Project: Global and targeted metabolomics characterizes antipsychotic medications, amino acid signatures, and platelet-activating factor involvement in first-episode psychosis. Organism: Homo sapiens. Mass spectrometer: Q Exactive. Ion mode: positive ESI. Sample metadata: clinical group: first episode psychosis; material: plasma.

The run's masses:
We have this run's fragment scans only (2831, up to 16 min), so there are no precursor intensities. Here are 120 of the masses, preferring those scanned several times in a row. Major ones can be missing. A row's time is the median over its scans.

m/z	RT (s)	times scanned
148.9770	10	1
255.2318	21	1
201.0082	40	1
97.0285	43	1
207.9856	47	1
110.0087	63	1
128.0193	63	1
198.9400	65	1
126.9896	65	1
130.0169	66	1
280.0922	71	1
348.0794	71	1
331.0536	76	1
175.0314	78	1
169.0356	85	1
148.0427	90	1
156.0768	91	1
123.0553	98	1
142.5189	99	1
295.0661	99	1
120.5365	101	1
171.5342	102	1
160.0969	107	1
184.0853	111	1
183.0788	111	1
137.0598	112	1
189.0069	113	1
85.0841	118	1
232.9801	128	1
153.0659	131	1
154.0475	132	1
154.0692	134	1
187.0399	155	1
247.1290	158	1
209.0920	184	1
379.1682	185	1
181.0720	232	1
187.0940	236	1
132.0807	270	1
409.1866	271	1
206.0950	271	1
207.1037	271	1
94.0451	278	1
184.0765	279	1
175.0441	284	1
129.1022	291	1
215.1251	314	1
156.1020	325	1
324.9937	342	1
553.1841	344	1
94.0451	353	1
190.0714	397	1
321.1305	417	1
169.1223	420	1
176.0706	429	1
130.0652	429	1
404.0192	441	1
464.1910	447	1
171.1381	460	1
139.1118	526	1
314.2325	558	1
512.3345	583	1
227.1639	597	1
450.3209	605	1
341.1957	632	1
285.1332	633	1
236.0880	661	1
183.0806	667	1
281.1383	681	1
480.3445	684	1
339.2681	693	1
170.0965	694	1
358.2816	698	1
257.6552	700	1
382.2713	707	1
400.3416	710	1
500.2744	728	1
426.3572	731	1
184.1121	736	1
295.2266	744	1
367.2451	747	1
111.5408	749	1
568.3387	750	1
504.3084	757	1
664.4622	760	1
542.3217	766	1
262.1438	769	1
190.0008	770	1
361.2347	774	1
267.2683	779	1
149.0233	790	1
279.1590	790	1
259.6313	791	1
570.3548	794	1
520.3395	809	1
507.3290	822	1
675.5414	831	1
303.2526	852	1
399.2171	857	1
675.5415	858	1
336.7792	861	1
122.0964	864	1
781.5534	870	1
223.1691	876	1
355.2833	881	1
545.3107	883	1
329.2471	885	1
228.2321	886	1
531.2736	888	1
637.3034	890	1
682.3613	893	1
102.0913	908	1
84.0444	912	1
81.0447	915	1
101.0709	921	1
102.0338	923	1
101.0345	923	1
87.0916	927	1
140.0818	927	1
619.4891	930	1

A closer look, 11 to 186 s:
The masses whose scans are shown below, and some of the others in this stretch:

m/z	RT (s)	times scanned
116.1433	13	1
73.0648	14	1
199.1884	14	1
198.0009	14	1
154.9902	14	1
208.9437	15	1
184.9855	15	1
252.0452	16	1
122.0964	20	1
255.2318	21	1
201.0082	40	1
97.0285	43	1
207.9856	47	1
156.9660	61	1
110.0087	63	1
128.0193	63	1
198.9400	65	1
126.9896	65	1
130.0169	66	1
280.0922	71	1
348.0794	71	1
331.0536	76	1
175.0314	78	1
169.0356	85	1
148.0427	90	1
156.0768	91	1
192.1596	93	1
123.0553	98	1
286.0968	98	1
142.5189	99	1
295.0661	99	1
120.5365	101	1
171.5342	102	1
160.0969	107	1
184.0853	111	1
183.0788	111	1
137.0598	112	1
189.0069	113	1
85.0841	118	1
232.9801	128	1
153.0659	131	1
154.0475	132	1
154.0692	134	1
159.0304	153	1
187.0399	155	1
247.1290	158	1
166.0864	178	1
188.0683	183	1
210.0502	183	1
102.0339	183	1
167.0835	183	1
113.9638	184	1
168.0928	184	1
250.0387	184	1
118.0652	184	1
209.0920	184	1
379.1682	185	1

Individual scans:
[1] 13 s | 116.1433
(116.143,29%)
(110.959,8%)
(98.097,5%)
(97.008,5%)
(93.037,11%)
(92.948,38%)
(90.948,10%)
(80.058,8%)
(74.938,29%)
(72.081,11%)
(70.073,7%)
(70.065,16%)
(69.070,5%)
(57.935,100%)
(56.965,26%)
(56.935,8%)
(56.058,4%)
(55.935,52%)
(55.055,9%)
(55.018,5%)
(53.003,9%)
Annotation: By mass alone: 72.081 C4H10N+.

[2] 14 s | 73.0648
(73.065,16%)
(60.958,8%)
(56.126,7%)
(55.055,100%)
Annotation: Likely formula C4H8O ([M+H]+, ion C4H9O+).
Peaks: m/z 73.065 precursor; m/z 55.055 C4H7+ (H2O lost)
Structure candidates for C4H8O [M+H]+, most likely first: Tetrahydrofuran, C1CCOC1: 0.34; Butanone, CCC(C)=O: 0.08; 2-methylpropanal, CC(C)C=O: 0.06; Cyclobutanol, OC1CCC1: 0.03; none of these: 0.49

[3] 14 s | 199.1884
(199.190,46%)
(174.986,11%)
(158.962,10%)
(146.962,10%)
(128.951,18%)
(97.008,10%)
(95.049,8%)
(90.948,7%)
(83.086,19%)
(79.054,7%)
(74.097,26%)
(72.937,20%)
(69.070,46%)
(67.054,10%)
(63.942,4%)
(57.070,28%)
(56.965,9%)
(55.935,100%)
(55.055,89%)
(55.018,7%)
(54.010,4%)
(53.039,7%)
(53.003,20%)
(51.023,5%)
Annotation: By mass alone: 74.097 C4H12N+.

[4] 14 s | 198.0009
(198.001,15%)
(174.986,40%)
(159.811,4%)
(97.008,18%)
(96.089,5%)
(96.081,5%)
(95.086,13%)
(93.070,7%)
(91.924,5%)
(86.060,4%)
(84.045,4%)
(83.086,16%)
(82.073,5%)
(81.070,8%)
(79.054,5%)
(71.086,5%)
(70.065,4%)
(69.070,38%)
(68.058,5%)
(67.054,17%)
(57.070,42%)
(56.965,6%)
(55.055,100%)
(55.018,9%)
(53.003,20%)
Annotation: No confident match or formula.

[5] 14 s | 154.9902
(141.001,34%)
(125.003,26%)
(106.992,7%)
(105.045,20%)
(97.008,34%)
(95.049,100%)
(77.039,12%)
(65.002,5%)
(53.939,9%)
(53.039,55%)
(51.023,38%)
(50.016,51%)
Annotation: Reads as inorganic or metal-containing ion. A better scan would help confirm this.

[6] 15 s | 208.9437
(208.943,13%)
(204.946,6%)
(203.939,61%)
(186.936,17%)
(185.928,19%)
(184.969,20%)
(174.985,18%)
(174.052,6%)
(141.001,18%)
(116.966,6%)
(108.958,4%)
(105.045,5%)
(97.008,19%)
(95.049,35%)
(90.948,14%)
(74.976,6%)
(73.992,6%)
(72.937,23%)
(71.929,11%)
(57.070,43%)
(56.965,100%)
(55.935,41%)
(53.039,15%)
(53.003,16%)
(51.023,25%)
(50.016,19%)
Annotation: No confident match or formula.

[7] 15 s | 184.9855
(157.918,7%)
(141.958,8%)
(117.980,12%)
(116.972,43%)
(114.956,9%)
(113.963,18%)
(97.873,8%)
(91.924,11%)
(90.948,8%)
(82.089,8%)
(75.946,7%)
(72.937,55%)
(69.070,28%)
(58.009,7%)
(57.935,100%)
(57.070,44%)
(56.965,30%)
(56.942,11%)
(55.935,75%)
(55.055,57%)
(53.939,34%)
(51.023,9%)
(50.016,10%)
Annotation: Reads as inorganic or metal-containing ion.

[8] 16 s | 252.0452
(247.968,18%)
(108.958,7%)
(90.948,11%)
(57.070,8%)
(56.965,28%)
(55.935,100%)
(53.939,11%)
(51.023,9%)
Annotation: Reads as inorganic or metal-containing ion.

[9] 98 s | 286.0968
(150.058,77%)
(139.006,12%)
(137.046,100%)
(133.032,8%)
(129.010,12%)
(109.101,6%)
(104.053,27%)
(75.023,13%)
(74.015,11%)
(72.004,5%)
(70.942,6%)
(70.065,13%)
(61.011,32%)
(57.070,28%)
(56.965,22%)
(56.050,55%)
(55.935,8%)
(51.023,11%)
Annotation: By mass alone: 137.046 C5H5N4O+, 109.101 C8H13+, 70.065 C4H8N+, 57.070 C4H9+, 56.050 C3H6N+, 51.023 C4H3+. Tentative formulas, best first: C10H16N5O3S+, score 0.47.

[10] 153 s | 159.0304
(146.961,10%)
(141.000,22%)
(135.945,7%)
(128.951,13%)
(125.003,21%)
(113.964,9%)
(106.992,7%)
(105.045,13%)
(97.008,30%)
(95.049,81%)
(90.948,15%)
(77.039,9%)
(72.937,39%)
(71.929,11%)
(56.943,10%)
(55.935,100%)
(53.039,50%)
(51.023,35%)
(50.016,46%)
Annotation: The ion is C6H8NO2S+. The selected precursor is its M+1 isotope peak.

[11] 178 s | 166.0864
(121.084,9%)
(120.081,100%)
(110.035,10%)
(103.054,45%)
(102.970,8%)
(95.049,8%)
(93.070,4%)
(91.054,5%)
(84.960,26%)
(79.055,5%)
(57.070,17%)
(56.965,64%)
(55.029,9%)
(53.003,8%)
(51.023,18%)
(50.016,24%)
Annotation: C9H11NO2, seen as [M+H]+; assigned to Phenylalanine, NC(Cc1ccccc1)C(=O)O.
Peaks: m/z 120.081 C8H10N+ phenylalanine immonium; m/z 103.054 C8H7+ (CH5NO2 lost); m/z 95.049 C6H7O+ (C3H5NO lost); m/z 93.070 C7H9+ (*Cc1ccccc1); m/z 91.054 C7H7+ benzyl/tropylium; m/z 79.055 C6H7+ (*c1ccccc1); m/z 57.070 C4H9+; m/z 53.003 C3HO+; m/z 51.023 C4H3+; m/z 50.016 C4H2+•
Structure candidates for C9H11NO2 [M+H]+, most likely first: Phenylalanine, NC(Cc1ccccc1)C(=O)O: 0.92; none of these: 0.08

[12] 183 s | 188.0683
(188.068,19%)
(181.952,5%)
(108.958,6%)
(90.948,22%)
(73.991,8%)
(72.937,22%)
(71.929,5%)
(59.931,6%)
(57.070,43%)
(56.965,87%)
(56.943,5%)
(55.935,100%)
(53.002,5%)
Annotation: Appears at about the same time as scan 11, and the two masses fit one molecule, C9H11NO2, as [M+H]+ there and [M+Na]+ here. The ion is then C9H11NNaO2+.

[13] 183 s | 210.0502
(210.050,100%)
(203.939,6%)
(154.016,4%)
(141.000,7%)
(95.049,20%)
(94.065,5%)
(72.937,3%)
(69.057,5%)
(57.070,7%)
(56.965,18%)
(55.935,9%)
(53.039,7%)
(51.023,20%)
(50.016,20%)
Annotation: Elutes with scan 11, and the two masses fit one molecule, C9H11NO2, as [M+H]+ there and [M+2Na-H]+ here. Going by this scan only: By mass alone: 53.039 C4H5+, 51.023 C4H3+. Tentative formulas, best first: C8H8N3O4+, score 0.33.

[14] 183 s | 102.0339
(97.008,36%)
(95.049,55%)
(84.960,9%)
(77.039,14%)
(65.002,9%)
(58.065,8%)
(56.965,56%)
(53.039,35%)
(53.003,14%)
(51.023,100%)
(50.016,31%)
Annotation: Tentative composition C7H4N+. Another ion of the same compound would help confirm this. Much of the strong signal is not assigned to this ion.

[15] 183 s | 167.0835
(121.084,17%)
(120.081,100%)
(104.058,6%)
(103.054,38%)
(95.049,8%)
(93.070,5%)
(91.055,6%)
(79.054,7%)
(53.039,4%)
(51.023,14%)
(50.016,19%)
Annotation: By mass alone: 120.081 C8H10N+, 103.054 C8H7+, 95.049 C6H7O+, 93.070 C7H9+, 91.055 C7H7+, 79.054 C6H7+, 51.023 C4H3+. Commonly read as 120.081 (phenylalanine immonium), though other structures fit.

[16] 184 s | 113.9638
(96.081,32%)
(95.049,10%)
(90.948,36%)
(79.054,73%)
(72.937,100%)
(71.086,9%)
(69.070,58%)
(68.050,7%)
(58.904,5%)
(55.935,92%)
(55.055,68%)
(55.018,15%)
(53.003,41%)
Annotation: Reads as iron adduct ion (FeC2H4NO+).

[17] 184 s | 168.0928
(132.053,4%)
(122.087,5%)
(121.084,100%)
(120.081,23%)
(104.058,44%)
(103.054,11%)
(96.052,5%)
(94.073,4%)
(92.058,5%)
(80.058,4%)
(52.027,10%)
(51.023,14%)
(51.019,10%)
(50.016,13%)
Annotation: Tentative composition C9H12NO2+. The selected precursor is its M+2 isotope peak.

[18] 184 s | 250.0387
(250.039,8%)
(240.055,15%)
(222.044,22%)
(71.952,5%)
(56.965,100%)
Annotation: Reads as calcium adduct ion (CaC10H12NO4+).

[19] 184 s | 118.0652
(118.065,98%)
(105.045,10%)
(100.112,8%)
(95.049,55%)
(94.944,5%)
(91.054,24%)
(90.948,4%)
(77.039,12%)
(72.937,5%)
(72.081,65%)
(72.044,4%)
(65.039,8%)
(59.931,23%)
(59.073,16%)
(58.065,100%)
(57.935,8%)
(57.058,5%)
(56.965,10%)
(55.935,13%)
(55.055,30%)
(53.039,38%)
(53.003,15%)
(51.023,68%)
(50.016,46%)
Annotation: The ion is C8H8N+. May be an in-source fragment.

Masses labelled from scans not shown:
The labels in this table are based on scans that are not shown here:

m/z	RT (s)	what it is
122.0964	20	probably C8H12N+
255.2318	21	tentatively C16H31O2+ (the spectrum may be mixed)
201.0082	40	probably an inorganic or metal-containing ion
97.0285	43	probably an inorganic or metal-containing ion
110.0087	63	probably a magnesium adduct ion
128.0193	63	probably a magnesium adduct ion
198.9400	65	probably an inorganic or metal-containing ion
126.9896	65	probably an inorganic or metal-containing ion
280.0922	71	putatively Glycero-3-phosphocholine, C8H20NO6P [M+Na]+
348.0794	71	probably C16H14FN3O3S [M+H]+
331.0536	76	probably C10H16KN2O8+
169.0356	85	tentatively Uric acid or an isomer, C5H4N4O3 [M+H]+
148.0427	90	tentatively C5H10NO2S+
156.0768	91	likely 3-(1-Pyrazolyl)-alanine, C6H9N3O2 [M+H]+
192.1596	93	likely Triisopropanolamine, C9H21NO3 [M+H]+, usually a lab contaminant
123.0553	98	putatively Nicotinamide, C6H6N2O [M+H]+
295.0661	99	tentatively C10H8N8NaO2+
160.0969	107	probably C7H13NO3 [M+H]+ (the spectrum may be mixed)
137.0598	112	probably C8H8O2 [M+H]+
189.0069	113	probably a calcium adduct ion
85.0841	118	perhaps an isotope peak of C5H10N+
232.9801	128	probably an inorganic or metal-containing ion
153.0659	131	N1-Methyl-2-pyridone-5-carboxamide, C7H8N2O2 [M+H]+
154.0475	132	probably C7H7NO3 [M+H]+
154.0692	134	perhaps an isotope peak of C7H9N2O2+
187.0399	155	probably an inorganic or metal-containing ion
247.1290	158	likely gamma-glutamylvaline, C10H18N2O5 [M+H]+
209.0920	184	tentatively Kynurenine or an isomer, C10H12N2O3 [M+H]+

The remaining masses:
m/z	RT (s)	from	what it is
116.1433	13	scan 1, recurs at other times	unknown (perhaps background, or a peak's tail)
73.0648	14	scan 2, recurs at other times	probably C4H8O [M+H]+ (perhaps background, or a peak's tail)
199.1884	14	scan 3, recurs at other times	unknown (perhaps background, or a peak's tail)
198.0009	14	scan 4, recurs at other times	unknown (perhaps background, or a peak's tail)
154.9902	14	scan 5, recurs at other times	probably an inorganic or metal-containing ion (perhaps background, or a peak's tail)
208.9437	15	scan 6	unknown
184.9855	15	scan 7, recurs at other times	probably an inorganic or metal-containing ion (perhaps background, or a peak's tail)
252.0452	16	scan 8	probably an inorganic or metal-containing ion
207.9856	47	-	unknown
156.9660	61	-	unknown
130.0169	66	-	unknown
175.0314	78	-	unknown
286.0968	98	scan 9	unknown
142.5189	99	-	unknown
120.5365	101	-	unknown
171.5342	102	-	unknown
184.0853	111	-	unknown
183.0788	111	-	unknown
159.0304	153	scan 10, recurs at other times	perhaps an isotope peak of C6H8NO2S+ (perhaps background, or a peak's tail)
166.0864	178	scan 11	Phenylalanine, C9H11NO2 [M+H]+
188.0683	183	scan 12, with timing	probably [M+Na]+ of the molecule that gives 166.0864 (Phenylalanine)
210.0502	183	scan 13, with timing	probably [M+2Na-H]+ of the molecule that gives 166.0864 (Phenylalanine)
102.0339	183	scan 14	tentatively C7H4N+ (the spectrum may be mixed)
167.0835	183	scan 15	unknown
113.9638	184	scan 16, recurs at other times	probably an iron adduct ion (perhaps background, or a peak's tail)
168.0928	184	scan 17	perhaps an isotope peak of C9H12NO2+
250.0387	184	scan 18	probably a calcium adduct ion
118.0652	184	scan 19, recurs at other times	probably C8H8N+ (perhaps background, or a peak's tail)
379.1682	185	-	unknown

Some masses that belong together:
- At 178 s, 3 masses probably come from one molecule, Phenylalanine (C9H11NO2): 166.0864 [M+H]+, 188.0683 [M+Na]+ and 210.0502 [M+2Na-H]+.